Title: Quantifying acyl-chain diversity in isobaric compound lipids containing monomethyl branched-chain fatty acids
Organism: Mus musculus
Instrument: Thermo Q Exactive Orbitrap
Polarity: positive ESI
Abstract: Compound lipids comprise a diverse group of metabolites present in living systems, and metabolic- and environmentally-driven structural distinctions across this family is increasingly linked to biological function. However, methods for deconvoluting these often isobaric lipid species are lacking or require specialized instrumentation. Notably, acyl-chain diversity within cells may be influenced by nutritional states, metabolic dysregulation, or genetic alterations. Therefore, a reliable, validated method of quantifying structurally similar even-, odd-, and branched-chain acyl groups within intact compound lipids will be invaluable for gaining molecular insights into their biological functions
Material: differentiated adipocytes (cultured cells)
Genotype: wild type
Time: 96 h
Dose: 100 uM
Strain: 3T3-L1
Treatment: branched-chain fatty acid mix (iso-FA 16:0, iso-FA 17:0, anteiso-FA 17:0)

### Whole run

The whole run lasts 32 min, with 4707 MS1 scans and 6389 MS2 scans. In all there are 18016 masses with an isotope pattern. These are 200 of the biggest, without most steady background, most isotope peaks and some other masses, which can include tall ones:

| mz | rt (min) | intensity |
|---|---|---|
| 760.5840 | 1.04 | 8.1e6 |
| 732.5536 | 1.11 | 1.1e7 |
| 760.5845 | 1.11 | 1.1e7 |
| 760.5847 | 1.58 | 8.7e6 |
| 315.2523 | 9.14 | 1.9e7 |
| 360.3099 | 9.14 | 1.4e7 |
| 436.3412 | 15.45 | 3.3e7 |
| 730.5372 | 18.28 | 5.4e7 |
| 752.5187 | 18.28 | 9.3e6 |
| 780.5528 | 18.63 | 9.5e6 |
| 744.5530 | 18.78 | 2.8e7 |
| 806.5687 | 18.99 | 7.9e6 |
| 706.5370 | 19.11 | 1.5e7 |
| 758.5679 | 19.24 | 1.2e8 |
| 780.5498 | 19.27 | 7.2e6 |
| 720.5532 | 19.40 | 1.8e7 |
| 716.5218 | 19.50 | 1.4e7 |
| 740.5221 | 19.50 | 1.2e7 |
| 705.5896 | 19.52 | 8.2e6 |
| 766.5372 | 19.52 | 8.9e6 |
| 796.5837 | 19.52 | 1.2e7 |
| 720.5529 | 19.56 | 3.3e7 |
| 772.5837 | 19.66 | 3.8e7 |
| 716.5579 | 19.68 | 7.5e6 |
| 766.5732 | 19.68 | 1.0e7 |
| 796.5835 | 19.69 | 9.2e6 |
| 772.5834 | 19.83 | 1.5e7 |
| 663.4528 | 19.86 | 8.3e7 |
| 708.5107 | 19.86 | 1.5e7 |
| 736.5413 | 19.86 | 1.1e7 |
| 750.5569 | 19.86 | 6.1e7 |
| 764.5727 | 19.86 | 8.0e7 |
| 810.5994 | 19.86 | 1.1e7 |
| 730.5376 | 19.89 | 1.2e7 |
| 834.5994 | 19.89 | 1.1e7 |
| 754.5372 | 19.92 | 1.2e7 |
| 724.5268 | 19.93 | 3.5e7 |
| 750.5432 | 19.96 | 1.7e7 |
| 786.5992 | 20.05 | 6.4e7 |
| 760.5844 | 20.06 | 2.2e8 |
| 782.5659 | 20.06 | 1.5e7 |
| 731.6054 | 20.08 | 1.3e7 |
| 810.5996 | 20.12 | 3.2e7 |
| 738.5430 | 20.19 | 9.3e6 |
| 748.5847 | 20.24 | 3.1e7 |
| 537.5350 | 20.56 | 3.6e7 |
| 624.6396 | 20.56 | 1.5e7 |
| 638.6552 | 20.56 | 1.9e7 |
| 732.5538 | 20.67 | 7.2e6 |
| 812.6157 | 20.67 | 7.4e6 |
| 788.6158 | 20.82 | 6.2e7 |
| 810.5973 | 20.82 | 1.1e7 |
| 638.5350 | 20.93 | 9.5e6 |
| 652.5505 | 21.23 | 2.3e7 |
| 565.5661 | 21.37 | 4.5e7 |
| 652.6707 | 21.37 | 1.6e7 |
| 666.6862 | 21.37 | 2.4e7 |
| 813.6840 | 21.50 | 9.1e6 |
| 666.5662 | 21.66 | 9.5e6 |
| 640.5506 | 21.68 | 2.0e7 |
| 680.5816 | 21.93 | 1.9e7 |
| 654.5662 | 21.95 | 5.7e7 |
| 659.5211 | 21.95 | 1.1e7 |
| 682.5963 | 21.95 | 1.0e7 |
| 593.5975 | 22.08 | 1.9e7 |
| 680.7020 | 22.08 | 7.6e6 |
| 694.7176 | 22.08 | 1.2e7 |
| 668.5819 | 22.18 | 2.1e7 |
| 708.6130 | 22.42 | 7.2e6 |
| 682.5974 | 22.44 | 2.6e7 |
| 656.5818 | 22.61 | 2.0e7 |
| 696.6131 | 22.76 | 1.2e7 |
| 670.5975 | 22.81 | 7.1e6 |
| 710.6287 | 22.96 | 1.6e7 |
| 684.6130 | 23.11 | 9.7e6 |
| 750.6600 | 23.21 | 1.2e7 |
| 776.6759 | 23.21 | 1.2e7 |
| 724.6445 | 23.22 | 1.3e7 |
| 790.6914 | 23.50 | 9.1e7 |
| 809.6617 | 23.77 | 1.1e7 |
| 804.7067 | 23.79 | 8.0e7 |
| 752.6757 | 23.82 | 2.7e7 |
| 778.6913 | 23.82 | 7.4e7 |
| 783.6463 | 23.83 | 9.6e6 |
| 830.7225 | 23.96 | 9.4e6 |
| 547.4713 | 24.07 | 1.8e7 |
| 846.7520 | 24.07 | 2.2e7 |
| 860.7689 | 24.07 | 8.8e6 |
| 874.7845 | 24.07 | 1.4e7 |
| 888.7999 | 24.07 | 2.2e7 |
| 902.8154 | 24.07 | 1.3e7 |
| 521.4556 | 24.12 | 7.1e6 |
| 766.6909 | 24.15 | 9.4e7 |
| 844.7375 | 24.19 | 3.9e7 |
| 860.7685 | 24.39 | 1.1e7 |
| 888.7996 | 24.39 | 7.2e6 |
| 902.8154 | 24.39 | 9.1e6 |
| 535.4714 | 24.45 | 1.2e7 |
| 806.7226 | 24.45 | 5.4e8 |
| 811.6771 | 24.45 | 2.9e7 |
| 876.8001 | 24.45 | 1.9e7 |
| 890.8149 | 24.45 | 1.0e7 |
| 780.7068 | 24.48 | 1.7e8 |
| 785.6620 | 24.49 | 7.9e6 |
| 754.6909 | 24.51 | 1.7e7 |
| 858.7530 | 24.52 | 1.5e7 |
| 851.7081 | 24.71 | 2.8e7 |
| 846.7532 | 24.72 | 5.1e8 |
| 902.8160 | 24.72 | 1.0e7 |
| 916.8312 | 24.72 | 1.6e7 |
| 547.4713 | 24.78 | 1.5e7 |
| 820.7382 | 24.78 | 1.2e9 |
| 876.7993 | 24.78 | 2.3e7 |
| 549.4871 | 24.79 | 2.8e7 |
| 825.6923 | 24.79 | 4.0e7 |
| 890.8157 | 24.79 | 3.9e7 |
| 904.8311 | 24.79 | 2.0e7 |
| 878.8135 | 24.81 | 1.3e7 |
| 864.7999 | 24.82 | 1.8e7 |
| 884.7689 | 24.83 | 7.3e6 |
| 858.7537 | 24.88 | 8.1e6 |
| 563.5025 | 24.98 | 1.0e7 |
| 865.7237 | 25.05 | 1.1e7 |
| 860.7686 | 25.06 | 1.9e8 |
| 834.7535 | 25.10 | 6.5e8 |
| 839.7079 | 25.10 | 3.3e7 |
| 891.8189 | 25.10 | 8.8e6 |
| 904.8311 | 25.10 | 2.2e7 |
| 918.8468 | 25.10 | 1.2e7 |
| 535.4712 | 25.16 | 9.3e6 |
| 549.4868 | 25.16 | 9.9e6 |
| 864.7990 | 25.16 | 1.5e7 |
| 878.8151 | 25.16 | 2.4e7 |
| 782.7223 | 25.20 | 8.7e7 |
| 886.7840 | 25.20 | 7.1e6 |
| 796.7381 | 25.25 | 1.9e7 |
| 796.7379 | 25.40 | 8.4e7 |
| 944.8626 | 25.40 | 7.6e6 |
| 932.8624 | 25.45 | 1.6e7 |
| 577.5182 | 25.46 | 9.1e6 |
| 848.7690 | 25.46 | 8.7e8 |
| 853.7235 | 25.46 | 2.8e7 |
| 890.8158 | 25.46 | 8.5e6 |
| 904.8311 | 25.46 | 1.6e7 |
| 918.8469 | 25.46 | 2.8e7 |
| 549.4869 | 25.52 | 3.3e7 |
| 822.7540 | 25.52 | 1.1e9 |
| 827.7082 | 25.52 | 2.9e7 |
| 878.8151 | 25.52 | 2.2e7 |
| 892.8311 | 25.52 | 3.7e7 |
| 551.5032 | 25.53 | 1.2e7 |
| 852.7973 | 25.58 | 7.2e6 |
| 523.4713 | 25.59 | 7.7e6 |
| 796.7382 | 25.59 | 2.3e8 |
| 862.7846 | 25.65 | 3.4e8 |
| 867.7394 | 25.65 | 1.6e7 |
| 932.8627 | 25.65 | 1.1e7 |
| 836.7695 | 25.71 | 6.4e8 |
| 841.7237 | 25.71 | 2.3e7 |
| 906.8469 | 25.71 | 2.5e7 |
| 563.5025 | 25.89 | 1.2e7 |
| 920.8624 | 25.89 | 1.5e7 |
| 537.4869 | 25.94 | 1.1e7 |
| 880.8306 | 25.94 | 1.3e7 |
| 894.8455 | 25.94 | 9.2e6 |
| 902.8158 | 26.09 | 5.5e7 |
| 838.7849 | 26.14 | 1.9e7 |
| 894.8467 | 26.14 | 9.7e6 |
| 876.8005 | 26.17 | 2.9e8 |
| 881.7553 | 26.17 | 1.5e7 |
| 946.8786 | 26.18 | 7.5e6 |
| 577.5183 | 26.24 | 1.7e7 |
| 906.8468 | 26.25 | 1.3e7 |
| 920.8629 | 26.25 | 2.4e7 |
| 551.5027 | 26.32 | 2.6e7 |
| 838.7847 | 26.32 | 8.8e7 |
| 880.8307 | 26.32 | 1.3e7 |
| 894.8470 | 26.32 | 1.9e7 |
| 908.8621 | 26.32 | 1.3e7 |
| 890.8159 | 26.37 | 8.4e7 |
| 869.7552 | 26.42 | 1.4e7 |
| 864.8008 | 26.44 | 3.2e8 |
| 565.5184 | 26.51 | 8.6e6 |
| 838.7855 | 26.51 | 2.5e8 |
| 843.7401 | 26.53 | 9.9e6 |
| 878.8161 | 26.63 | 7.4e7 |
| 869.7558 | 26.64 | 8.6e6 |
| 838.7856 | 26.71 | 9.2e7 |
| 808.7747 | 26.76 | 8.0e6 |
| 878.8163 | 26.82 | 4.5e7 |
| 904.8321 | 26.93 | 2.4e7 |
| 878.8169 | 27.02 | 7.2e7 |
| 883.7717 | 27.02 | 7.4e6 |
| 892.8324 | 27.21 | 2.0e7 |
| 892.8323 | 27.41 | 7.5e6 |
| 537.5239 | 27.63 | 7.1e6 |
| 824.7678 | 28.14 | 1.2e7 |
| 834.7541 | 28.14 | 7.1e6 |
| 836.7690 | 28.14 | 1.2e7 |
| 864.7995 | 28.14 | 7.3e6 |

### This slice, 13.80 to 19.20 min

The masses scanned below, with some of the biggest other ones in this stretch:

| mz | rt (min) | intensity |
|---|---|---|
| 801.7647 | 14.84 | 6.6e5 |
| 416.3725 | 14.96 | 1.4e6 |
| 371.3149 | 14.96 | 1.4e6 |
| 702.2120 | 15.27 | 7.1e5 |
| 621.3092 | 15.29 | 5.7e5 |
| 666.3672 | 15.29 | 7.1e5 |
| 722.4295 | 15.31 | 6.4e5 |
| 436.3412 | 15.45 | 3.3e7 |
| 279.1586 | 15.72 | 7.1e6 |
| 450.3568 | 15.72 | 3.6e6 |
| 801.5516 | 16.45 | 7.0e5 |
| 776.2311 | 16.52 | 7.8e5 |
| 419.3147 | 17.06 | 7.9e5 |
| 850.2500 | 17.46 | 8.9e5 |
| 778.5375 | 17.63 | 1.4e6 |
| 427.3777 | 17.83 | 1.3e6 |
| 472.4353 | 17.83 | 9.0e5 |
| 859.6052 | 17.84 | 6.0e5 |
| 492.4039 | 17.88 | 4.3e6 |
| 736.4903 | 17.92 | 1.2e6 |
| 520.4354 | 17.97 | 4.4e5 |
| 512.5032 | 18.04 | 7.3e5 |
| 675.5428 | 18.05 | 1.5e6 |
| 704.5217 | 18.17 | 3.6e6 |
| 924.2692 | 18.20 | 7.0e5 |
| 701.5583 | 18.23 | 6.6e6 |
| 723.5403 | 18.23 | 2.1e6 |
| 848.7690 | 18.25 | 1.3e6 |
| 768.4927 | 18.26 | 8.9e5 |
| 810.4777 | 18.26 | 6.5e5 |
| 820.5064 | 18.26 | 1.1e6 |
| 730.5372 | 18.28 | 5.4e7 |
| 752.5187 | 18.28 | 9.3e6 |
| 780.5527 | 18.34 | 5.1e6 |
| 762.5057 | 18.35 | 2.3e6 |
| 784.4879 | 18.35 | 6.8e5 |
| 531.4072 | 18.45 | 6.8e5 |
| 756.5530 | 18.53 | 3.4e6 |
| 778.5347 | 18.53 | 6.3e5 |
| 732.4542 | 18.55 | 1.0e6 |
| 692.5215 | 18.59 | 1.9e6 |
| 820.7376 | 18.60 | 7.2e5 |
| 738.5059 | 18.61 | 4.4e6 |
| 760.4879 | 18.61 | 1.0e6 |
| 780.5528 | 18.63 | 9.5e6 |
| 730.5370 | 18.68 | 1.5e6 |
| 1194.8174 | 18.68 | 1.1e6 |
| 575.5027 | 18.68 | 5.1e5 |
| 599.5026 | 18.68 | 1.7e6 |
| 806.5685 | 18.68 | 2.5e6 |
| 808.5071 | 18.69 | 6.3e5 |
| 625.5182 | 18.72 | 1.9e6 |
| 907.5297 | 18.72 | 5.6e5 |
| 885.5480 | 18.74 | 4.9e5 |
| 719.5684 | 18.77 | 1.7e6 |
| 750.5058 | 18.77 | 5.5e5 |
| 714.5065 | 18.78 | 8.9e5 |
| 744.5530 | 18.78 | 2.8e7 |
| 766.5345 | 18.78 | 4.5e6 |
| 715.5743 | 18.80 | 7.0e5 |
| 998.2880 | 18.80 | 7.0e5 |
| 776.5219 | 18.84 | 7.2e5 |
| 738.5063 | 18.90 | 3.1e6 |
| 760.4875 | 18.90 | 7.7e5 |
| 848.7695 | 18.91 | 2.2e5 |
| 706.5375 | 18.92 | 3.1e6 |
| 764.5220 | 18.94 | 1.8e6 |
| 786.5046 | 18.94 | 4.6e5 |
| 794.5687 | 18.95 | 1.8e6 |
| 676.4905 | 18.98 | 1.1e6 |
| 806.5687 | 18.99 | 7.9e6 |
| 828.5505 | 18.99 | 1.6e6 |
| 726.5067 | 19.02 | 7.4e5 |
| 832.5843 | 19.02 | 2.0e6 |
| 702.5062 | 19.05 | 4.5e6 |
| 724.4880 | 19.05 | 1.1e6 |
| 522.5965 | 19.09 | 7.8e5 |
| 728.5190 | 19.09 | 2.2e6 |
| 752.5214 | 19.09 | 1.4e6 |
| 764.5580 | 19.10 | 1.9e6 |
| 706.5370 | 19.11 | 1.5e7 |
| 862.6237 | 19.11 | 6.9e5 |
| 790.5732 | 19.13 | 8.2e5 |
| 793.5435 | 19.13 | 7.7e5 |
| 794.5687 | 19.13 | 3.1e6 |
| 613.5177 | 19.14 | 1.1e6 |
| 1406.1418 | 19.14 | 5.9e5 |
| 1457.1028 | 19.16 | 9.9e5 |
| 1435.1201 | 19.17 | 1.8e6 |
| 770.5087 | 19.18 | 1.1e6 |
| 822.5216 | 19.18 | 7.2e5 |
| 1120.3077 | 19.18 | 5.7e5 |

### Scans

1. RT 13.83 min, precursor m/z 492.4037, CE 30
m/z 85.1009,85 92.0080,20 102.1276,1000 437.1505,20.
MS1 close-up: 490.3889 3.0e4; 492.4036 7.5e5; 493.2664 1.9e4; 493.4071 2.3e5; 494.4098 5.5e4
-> Ion formula probably C30H54NO4+. This scan alone may not settle the call.
Annotated peaks:
m/z 85.1009 C6H13+

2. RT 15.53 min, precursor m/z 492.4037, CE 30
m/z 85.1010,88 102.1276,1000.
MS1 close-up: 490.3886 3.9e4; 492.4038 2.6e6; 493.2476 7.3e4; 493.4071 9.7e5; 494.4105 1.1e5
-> Ion formula probably C30H54NO4+.
Annotated peaks:
m/z 85.1010 C6H13+

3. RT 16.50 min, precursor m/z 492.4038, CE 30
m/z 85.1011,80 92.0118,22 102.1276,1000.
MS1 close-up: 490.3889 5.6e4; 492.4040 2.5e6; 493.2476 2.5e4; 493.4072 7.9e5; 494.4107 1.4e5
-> Ion formula probably C30H54NO4+.
Annotated peaks:
m/z 85.1011 C6H13+

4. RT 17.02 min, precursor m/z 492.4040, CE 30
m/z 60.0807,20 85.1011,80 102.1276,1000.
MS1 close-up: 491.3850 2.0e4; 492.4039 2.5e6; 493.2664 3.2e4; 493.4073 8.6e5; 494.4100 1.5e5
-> Ion formula probably C30H54NO4+.
Annotated peaks:
m/z 85.1011 C6H13+

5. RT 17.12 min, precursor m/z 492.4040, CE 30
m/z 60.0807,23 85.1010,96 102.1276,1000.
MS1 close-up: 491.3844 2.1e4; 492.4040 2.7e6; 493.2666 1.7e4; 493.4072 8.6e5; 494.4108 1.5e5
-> Ion formula probably C30H54NO4+.
Annotated peaks:
m/z 85.1010 C6H13+

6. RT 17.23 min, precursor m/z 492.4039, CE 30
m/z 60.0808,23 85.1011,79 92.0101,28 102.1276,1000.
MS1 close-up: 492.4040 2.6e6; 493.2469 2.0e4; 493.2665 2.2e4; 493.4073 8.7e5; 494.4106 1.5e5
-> Ion formula probably C30H54NO4+.
Annotated peaks:
m/z 85.1011 C6H13+

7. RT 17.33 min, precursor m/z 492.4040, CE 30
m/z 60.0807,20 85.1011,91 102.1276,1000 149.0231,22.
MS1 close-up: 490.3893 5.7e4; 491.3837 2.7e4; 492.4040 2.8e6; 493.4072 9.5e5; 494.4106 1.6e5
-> Ion formula probably C30H54NO4+.
Annotated peaks:
m/z 85.1011 C6H13+

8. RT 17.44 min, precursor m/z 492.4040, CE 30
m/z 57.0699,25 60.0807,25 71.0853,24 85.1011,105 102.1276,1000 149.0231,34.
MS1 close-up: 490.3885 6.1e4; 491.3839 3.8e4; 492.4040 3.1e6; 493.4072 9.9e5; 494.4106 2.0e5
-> Ion formula probably C30H54NO4+.
Annotated peaks:
m/z 85.1011 C6H13+

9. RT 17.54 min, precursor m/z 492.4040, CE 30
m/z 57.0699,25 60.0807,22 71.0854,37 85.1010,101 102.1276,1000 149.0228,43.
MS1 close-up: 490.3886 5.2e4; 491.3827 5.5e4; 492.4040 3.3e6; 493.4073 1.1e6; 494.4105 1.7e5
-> Ion formula probably C30H54NO4+.
Annotated peaks:
m/z 85.1010 C6H13+
m/z 149.0228 C8H5O3+

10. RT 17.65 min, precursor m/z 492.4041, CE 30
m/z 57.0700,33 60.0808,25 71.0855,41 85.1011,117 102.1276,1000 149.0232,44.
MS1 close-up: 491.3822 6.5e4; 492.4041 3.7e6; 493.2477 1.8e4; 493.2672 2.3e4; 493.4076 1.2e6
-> Ion formula probably C30H54NO4+.
Annotated peaks:
m/z 71.0855 C5H11+
m/z 85.1011 C6H13+
m/z 149.0232 C8H5O3+

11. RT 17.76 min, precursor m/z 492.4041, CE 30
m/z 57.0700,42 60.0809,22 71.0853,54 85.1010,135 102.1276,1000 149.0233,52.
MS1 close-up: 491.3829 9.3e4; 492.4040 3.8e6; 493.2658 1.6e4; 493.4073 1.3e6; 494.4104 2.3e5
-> Ion formula probably C30H54NO4+.
Annotated peaks:
m/z 57.0700 C4H9+
m/z 71.0853 C5H11+
m/z 85.1010 C6H13+
m/z 149.0233 C8H5O3+

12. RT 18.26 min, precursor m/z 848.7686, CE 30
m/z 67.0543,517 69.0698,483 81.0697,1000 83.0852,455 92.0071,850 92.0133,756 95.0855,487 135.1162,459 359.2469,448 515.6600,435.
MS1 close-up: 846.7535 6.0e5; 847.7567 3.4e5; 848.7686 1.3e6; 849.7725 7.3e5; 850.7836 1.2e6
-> Ion formula probably C53H102NO6+.
Annotated peaks:
m/z 67.0543 C5H7+
m/z 69.0698 C5H9+
m/z 81.0697 C6H9+
m/z 83.0852 C6H11+
m/z 95.0855 C7H11+
m/z 135.1162 C10H15+

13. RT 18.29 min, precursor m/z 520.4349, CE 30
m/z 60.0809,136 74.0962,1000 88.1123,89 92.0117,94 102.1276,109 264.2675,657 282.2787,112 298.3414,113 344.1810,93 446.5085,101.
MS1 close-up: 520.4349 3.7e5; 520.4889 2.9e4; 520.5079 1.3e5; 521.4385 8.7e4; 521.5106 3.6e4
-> Ranked ion formulas (unconfirmed): C32H58NO4+ 0.87. If C32H58NO4+: assigned product ions: 282.2787 C18H36NO+, 264.2675 C18H34N+, 102.1276 C6H16N+, 88.1123 C5H14N+, 74.0962 C4H12N+, 60.0809 C3H10N+. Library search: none.

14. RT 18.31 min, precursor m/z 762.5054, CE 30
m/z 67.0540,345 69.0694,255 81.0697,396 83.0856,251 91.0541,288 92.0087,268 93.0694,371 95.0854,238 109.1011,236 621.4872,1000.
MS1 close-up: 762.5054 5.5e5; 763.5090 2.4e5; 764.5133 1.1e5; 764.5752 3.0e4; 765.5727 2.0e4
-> Fragments are those of a phosphatidylethanolamine. Mass fits PE 38:7, C43H72NO8P, as [M+H]+. Sum composition; the individual chains are not resolved.
Annotated peaks:
m/z 67.0540 C5H7+
m/z 69.0694 C5H9+
m/z 81.0697 C6H9+
m/z 83.0856 C6H11+
m/z 91.0541 C7H7+
m/z 93.0694 C7H9+
m/z 95.0854 C7H11+
m/z 109.1011 C8H13+
m/z 621.4872 C41H65O4+ (C2H8NO4P lost)

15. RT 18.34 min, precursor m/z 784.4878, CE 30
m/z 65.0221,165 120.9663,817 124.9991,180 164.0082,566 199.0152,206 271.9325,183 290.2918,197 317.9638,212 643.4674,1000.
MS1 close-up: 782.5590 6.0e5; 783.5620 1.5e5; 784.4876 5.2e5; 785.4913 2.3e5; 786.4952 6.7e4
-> Comes out with scan 14, and together they fit one molecule, C43H72NO8P, as [M+H]+ there and [M+Na]+ here. Tentatively the lipid PE 38:7 (C43H72NO8P, [M+Na]+).
Annotated peaks:
m/z 164.0082 C2H8NNaO4P+
m/z 643.4674 C41H64NaO4+ (C2H8NO4P lost)

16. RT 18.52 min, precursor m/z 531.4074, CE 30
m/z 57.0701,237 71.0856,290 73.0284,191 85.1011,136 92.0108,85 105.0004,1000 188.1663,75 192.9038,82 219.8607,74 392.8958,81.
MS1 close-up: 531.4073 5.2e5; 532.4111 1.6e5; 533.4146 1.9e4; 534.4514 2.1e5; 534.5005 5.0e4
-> Ion formula probably C30H59O5S+.
Annotated peaks:
m/z 57.0701 C4H9+
m/z 71.0856 C5H11+
m/z 73.0284 C3H5O2+
m/z 85.1011 C6H13+
m/z 105.0004 C3H5O2S+
Candidates for C30H58O5S [M+H]+, with the chance of each:
Didodecyl 3,3'-sulphinylbispropionate, CCCCCCCCCCCCOC(=O)CC[S+]([O-])CCC(=O)OCCCCCCCCCCCC: 0.28
CCCCCCCCCCCCOC(=O)CCSCCC(=O)OCCCCCCCCCCCCO (in silico): 0.03
none of these: 0.69

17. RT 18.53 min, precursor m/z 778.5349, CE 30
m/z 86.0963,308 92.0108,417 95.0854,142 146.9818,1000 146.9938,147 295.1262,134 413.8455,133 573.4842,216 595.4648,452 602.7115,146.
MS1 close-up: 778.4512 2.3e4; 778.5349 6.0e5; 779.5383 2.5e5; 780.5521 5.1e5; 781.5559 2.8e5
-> Probably PC 34:3, C42H78NO8P, as [M+Na]+.
Annotated peaks:
m/z 86.0963 C5H12N+
m/z 92.0108 C3H3NNaO+
m/z 95.0854 C7H11+
m/z 146.9818 C2H5NaO4P+
m/z 573.4842 C35H66NaO4+

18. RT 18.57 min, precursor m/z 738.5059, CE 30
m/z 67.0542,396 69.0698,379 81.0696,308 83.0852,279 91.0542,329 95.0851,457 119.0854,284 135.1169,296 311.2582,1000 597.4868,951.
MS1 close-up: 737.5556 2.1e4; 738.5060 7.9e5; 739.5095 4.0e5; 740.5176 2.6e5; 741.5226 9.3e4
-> PE 36:5, C41H72NO8P, [M+H]+; phosphatidylethanolamine by its class-specific fragments.
Annotated peaks:
m/z 67.0542 C5H7+
m/z 69.0698 C5H9+
m/z 81.0696 C6H9+
m/z 83.0852 C6H11+
m/z 91.0542 C7H7+
m/z 95.0851 C7H11+
m/z 119.0854 C9H11+
m/z 135.1169 C10H15+
m/z 311.2582 C19H35O3+
m/z 597.4868 C39H65O4+ (C2H8NO4P lost)

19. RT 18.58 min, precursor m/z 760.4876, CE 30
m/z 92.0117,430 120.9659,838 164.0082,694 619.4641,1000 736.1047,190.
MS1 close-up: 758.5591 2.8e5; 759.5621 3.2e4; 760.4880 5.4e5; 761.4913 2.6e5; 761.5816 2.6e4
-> Appears at about the same time as scan 18, and together they fit one molecule, C41H72NO8P, as [M+H]+ there and [M+Na]+ here. So this ion is probably C41H72NNaO8P+.

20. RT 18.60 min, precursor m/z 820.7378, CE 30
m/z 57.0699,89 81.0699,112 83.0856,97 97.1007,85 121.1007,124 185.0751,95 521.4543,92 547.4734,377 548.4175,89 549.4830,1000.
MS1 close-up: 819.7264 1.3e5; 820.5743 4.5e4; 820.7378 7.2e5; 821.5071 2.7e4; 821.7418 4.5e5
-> Ion formula C51H98NO6+; adduct and structure open.

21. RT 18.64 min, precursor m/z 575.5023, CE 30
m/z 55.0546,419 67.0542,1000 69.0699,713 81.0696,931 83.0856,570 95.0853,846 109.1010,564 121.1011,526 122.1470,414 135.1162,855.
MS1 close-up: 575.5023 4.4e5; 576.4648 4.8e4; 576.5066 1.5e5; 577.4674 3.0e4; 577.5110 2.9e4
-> C37H67O4+; most likely C37H68O5 as [M+H-H2O]+. No structure assigned.
Annotated peaks:
m/z 55.0546 C4H7+
m/z 67.0542 C5H7+
m/z 69.0699 C5H9+
m/z 81.0696 C6H9+
m/z 83.0856 C6H11+
m/z 95.0853 C7H11+
m/z 109.1010 C8H13+
m/z 121.1011 C9H13+
m/z 135.1162 C10H15+

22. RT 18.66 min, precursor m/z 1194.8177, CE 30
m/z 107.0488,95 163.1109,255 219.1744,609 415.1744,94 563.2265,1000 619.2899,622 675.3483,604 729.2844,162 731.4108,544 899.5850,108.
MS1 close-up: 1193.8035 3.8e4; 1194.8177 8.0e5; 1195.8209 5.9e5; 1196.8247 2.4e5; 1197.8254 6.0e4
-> Ion formula probably C73H112NO12+.

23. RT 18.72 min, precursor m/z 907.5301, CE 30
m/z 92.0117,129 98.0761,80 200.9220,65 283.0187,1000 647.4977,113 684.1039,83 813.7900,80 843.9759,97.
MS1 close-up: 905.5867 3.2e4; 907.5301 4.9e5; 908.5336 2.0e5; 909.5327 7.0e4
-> C47H81NaO13P+; most likely C47H81O13P as [M+Na]+. No structure assigned.
Annotated peaks:
m/z 283.0187 C6H13NaO9P+

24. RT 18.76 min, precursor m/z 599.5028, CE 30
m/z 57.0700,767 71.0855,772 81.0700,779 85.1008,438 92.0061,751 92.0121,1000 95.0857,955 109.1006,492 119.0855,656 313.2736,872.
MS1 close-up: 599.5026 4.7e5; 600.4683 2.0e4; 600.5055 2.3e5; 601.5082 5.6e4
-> Ion formula probably C39H67O4+.
Annotated peaks:
m/z 57.0700 C4H9+
m/z 71.0855 C5H11+
m/z 81.0700 C6H9+
m/z 85.1008 C6H13+
m/z 95.0857 C7H11+
m/z 109.1006 C8H13+
m/z 119.0855 C9H11+
m/z 313.2736 C19H37O3+

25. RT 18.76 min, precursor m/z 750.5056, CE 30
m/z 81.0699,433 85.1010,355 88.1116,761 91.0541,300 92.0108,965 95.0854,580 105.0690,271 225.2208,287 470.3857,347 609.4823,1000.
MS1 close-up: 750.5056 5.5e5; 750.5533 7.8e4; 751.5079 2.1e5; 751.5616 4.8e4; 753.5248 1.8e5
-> Ion formula C42H73NO8P+; adduct and structure open.
Annotated peaks:
m/z 81.0699 C6H9+
m/z 85.1010 C6H13+
m/z 88.1116 C5H14N+
m/z 91.0541 C7H7+
m/z 95.0854 C7H11+
m/z 105.0690 C8H9+
m/z 225.2208 C15H29O+

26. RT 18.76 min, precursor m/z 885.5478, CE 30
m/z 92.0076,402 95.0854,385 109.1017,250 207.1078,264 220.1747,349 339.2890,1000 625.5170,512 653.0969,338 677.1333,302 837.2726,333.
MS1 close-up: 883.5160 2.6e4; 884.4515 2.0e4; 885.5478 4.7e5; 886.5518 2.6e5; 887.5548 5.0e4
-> Appears at about the same time as scan 23, and together they fit one molecule, C47H81O13P, as [M+Na]+ there and [M+H]+ here. The ion is then C47H82O13P+.
Annotated peaks:
m/z 95.0854 C7H11+
m/z 109.1017 C8H13+
m/z 339.2890 C21H39O3+

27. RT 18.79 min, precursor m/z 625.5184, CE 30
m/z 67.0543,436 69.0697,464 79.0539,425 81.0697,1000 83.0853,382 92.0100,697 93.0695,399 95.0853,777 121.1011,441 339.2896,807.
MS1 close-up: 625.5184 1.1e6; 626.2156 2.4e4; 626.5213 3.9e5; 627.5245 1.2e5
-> Ion formula probably C41H69O4+.
Annotated peaks:
m/z 67.0543 C5H7+
m/z 69.0697 C5H9+
m/z 79.0539 C6H7+
m/z 81.0697 C6H9+
m/z 83.0853 C6H11+
m/z 93.0695 C7H9+
m/z 95.0853 C7H11+
m/z 121.1011 C9H13+
m/z 339.2896 C21H39O3+

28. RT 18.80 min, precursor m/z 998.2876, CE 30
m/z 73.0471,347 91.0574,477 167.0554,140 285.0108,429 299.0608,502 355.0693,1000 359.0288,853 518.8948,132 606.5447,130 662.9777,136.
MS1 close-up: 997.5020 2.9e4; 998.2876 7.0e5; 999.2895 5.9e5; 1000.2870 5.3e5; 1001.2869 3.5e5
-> Reads as siloxane background ion.

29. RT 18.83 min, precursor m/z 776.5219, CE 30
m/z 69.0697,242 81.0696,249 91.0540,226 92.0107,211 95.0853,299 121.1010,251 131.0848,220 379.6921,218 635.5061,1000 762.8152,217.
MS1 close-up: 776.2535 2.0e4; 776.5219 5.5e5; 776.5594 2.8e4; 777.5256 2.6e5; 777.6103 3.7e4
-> Ion formula C44H75NO8P+; adduct and structure open.
Annotated peaks:
m/z 69.0697 C5H9+
m/z 81.0696 C6H9+
m/z 91.0540 C7H7+
m/z 95.0853 C7H11+
m/z 121.1010 C9H13+
m/z 131.0848 C10H11+

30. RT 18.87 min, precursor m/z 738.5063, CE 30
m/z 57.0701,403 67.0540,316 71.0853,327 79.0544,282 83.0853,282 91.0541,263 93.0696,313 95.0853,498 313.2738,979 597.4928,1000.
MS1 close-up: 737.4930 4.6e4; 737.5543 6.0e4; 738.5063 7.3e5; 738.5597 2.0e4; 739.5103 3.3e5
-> Ion formula C41H73NO8P+; adduct and structure open.
Annotated peaks:
m/z 57.0701 C4H9+
m/z 67.0540 C5H7+
m/z 71.0853 C5H11+
m/z 79.0544 C6H7+
m/z 83.0853 C6H11+
m/z 91.0541 C7H7+
m/z 93.0696 C7H9+
m/z 95.0853 C7H11+
m/z 313.2738 C19H37O3+

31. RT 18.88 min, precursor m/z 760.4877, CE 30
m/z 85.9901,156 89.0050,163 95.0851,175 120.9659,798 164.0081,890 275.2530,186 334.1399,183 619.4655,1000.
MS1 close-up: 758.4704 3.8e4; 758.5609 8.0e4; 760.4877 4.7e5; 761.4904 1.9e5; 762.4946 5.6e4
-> Ion formula C41H72NNaO8P+; adduct and structure open.

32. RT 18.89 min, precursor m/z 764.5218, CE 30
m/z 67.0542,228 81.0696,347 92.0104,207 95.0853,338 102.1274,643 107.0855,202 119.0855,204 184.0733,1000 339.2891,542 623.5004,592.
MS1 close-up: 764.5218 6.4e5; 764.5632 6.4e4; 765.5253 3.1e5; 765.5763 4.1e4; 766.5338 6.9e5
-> Ion formula C43H75NO8P+; adduct and structure open. This scan alone may not settle the call.
Annotated peaks:
m/z 67.0542 C5H7+
m/z 81.0696 C6H9+
m/z 95.0853 C7H11+
m/z 102.1274 C6H16N+
m/z 107.0855 C8H11+
m/z 119.0855 C9H11+
m/z 184.0733 C5H15NO4P+
m/z 339.2891 C21H39O3+

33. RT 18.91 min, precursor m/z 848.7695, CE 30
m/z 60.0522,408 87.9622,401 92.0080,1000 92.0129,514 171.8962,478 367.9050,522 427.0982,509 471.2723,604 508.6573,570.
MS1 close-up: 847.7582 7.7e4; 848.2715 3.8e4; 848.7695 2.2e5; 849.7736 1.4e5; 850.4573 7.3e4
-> Ion formula probably C53H102NO6+. Some main peaks are unassigned, so the spectrum may be mixed.

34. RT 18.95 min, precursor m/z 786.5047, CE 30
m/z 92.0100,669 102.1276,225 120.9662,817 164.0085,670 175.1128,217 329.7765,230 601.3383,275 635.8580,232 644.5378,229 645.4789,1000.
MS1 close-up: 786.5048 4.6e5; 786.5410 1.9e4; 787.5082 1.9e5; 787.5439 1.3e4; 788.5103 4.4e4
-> Ion formula probably C43H74NNaO8P+.

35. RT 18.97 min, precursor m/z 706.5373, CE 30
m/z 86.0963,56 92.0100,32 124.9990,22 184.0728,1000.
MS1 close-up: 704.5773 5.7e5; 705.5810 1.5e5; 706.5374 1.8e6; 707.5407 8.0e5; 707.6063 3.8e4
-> phosphatidylcholine; PC 30:0; C38H76NO8P; [M+H]+.
Annotated peaks:
m/z 86.0963 C5H12N+
m/z 184.0728 C5H15NO4P+

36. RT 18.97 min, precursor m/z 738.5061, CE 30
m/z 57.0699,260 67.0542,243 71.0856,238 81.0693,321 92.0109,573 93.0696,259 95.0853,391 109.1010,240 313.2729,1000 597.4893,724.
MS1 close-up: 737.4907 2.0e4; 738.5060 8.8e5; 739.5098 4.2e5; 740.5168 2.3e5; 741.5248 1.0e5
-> PE 36:5, C41H72NO8P, [M+H]+; phosphatidylethanolamine by its class-specific fragments. Only the total of carbons and double bonds is known.
Annotated peaks:
m/z 57.0699 C4H9+
m/z 67.0542 C5H7+
m/z 71.0856 C5H11+
m/z 81.0693 C6H9+
m/z 93.0696 C7H9+
m/z 95.0853 C7H11+
m/z 109.1010 C8H13+
m/z 313.2729 C19H37O3+

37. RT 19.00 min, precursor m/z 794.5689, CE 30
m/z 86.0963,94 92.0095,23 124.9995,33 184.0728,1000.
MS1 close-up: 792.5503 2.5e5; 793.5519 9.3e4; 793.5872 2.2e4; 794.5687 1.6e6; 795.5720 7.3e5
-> Ion formula C45H81NO8P+; adduct and structure open.
Annotated peaks:
m/z 86.0963 C5H12N+
m/z 184.0728 C5H15NO4P+

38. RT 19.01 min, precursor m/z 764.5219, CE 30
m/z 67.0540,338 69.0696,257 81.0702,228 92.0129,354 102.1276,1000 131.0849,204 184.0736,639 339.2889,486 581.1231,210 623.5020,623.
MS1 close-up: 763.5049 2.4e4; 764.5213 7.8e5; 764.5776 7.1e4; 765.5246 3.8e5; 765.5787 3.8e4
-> Ion formula C43H75NO8P+; adduct and structure open.
Annotated peaks:
m/z 67.0540 C5H7+
m/z 69.0696 C5H9+
m/z 81.0702 C6H9+
m/z 102.1276 C6H16N+
m/z 131.0849 C10H11+
m/z 184.0736 C5H15NO4P+
m/z 339.2889 C21H39O3+
m/z 623.5020 C41H67O4+ (C2H8NO4P lost)

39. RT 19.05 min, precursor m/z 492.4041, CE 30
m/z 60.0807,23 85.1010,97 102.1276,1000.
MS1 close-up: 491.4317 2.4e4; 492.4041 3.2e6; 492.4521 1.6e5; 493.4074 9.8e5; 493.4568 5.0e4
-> Ion formula probably C30H54NO4+.
Annotated peaks:
m/z 85.1010 C6H13+

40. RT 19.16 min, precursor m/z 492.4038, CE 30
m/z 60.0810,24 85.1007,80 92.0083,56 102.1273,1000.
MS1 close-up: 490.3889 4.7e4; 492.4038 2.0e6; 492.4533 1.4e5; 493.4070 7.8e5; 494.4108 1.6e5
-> Ion formula probably C30H54NO4+.
Annotated peaks:
m/z 85.1007 C6H13+

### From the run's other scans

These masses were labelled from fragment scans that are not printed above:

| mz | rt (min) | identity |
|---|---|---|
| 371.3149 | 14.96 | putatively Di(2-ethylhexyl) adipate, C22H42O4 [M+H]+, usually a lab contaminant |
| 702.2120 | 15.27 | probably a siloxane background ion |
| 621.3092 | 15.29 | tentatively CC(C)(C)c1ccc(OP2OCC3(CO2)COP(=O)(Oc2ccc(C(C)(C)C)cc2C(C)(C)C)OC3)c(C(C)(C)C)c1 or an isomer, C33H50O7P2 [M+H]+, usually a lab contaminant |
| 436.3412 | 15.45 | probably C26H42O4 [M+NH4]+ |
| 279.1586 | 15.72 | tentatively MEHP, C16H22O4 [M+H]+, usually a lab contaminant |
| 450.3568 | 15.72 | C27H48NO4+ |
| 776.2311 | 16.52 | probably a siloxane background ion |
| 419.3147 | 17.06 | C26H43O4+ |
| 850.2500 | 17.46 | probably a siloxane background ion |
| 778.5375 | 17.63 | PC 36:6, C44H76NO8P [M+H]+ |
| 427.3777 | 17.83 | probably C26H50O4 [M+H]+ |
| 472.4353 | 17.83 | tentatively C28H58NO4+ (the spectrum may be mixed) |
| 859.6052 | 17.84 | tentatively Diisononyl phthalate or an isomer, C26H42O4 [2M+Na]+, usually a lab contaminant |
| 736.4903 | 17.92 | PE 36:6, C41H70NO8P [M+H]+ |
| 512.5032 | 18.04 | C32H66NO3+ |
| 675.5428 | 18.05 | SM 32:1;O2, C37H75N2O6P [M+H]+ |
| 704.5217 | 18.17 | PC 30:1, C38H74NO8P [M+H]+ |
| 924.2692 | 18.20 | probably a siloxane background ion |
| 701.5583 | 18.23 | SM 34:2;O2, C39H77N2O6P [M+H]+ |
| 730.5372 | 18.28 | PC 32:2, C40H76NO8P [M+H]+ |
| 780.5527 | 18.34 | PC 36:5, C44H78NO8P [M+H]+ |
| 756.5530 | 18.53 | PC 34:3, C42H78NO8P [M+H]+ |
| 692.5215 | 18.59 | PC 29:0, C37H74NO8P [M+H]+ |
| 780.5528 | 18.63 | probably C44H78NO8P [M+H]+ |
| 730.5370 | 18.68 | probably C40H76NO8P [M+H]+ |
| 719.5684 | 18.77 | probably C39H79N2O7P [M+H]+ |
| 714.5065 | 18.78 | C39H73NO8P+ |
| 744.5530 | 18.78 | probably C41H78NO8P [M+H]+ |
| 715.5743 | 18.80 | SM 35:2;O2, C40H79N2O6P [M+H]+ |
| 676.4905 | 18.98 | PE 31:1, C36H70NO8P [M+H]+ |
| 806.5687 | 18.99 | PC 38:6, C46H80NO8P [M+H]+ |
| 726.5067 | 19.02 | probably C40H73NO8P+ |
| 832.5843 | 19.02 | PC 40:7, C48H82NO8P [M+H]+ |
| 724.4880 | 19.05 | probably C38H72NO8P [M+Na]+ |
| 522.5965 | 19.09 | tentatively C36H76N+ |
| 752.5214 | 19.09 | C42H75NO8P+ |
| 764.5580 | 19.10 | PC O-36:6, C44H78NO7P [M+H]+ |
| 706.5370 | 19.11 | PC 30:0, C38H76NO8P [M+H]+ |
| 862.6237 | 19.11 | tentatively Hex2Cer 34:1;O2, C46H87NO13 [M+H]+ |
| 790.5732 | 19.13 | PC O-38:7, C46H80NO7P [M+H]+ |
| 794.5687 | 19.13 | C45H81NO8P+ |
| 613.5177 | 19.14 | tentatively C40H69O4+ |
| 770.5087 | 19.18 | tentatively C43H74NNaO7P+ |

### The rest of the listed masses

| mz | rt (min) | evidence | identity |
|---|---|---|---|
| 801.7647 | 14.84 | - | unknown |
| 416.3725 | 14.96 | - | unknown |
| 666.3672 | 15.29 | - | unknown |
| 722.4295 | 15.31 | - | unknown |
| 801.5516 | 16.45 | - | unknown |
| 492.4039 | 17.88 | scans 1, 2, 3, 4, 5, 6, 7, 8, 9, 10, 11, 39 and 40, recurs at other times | tentatively C30H54NO4+ (perhaps background, or a peak's tail) |
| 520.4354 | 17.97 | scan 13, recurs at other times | unknown (perhaps background, or a peak's tail) |
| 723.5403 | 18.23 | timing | probably [M+Na]+ of the molecule that gives 701.5583 (SM 34:2;O2) |
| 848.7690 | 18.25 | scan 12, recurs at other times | tentatively C53H102NO6+ (perhaps background, or a peak's tail) |
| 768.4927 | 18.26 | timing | probably [M+K]+ of the molecule that gives 730.5372 (PC 32:2) |
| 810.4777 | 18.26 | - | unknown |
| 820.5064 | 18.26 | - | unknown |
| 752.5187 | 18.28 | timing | probably [M+Na]+ of the molecule that gives 730.5372 (PC 32:2) |
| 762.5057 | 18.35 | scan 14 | PE 38:7, C43H72NO8P [M+H]+ |
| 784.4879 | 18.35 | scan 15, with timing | probably [M+Na]+ of the molecule that gives 762.5057 (PE 38:7) |
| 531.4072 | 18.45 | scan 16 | tentatively C30H59O5S+ |
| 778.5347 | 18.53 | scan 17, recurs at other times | likely PC 34:3, C42H78NO8P [M+Na]+ (perhaps background, or a peak's tail) |
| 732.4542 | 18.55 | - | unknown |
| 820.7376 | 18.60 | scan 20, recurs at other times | probably C51H98NO6+ (perhaps background, or a peak's tail) |
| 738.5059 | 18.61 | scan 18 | PE 36:5, C41H72NO8P [M+H]+ |
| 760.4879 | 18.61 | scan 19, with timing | probably [M+Na]+ of the molecule that gives 738.5059 (PE 36:5) |
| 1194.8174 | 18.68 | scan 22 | tentatively C73H112NO12+ |
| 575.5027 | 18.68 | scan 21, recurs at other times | probably C37H68O5 [M+H-H2O]+ (perhaps background, or a peak's tail) |
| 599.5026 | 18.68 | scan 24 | tentatively C39H67O4+ |
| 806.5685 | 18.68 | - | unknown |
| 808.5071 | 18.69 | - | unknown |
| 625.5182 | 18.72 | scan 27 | tentatively C41H69O4+ |
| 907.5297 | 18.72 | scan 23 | probably C47H81O13P [M+Na]+ |
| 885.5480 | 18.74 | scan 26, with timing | probably [M+H]+ of the molecule that gives 907.5297 (C47H81O13P) |
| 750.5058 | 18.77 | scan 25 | C42H73NO8P+ |
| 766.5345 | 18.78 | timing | probably [M+Na]+ of the molecule that gives 744.5530 (C41H78NO8P) |
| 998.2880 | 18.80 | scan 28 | probably a siloxane background ion |
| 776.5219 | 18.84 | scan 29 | C44H75NO8P+ |
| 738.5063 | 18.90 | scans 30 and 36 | PE 36:5, C41H72NO8P [M+H]+ |
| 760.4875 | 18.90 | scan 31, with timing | probably [M+Na]+ of the molecule that gives 738.5063 (PE 36:5) |
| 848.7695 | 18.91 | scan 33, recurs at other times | tentatively C53H102NO6+ (the spectrum may be mixed) (perhaps background, or a peak's tail) |
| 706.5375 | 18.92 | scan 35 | PC 30:0, C38H76NO8P [M+H]+ |
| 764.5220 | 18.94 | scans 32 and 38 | probably C43H75NO8P+ |
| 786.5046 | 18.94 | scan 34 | tentatively C43H74NNaO8P+ |
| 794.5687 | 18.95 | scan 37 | C45H81NO8P+ |
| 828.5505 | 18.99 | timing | probably [M+Na]+ of the molecule that gives 806.5687 (PC 38:6) |
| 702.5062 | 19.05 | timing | probably [M+H]+ of the molecule that gives 724.4880 (C38H72NO8P) |
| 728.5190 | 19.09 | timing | probably [M+Na]+ of the molecule that gives 706.5370 (PC 30:0) |
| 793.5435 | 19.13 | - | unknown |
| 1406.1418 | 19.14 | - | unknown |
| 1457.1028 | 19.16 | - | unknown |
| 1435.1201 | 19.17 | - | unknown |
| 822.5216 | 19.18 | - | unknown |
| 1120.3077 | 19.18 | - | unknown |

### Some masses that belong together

- At 18.23 min, 2 masses probably come from one molecule, SM 34:2;O2 (C39H77N2O6P): 701.5583 [M+H]+ and 723.5403 [M+Na]+.
- At 18.28 min, 3 masses probably come from one molecule, PC 32:2 (C40H76NO8P): 730.5372 [M+H]+, 752.5187 [M+Na]+ and 768.4927 [M+K]+.
- At 18.35 min, 2 masses probably come from one molecule, PE 38:7 (C43H72NO8P): 762.5057 [M+H]+ and 784.4879 [M+Na]+.
- At 18.61 min, 2 masses probably come from one molecule, PE 36:5 (C41H72NO8P): 738.5059 [M+H]+ and 760.4879 [M+Na]+.
- At 18.72 min, 2 masses probably come from one molecule, C47H81O13P: 907.5297 [M+Na]+ and 885.5480 [M+H]+.
- At 18.78 min, 2 masses probably come from one molecule, C41H78NO8P: 744.5530 [M+H]+ and 766.5345 [M+Na]+.
- At 18.90 min, 2 masses probably come from one molecule, PE 36:5 (C41H72NO8P): 738.5063 [M+H]+ and 760.4875 [M+Na]+.
- At 18.99 min, 2 masses probably come from one molecule, PC 38:6 (C46H80NO8P): 806.5687 [M+H]+ and 828.5505 [M+Na]+.
- At 19.05 min, 2 masses probably come from one molecule, C38H72NO8P: 724.4880 [M+Na]+ and 702.5062 [M+H]+.
- At 19.11 min, 2 masses probably come from one molecule, PC 30:0 (C38H76NO8P): 706.5370 [M+H]+ and 728.5190 [M+Na]+.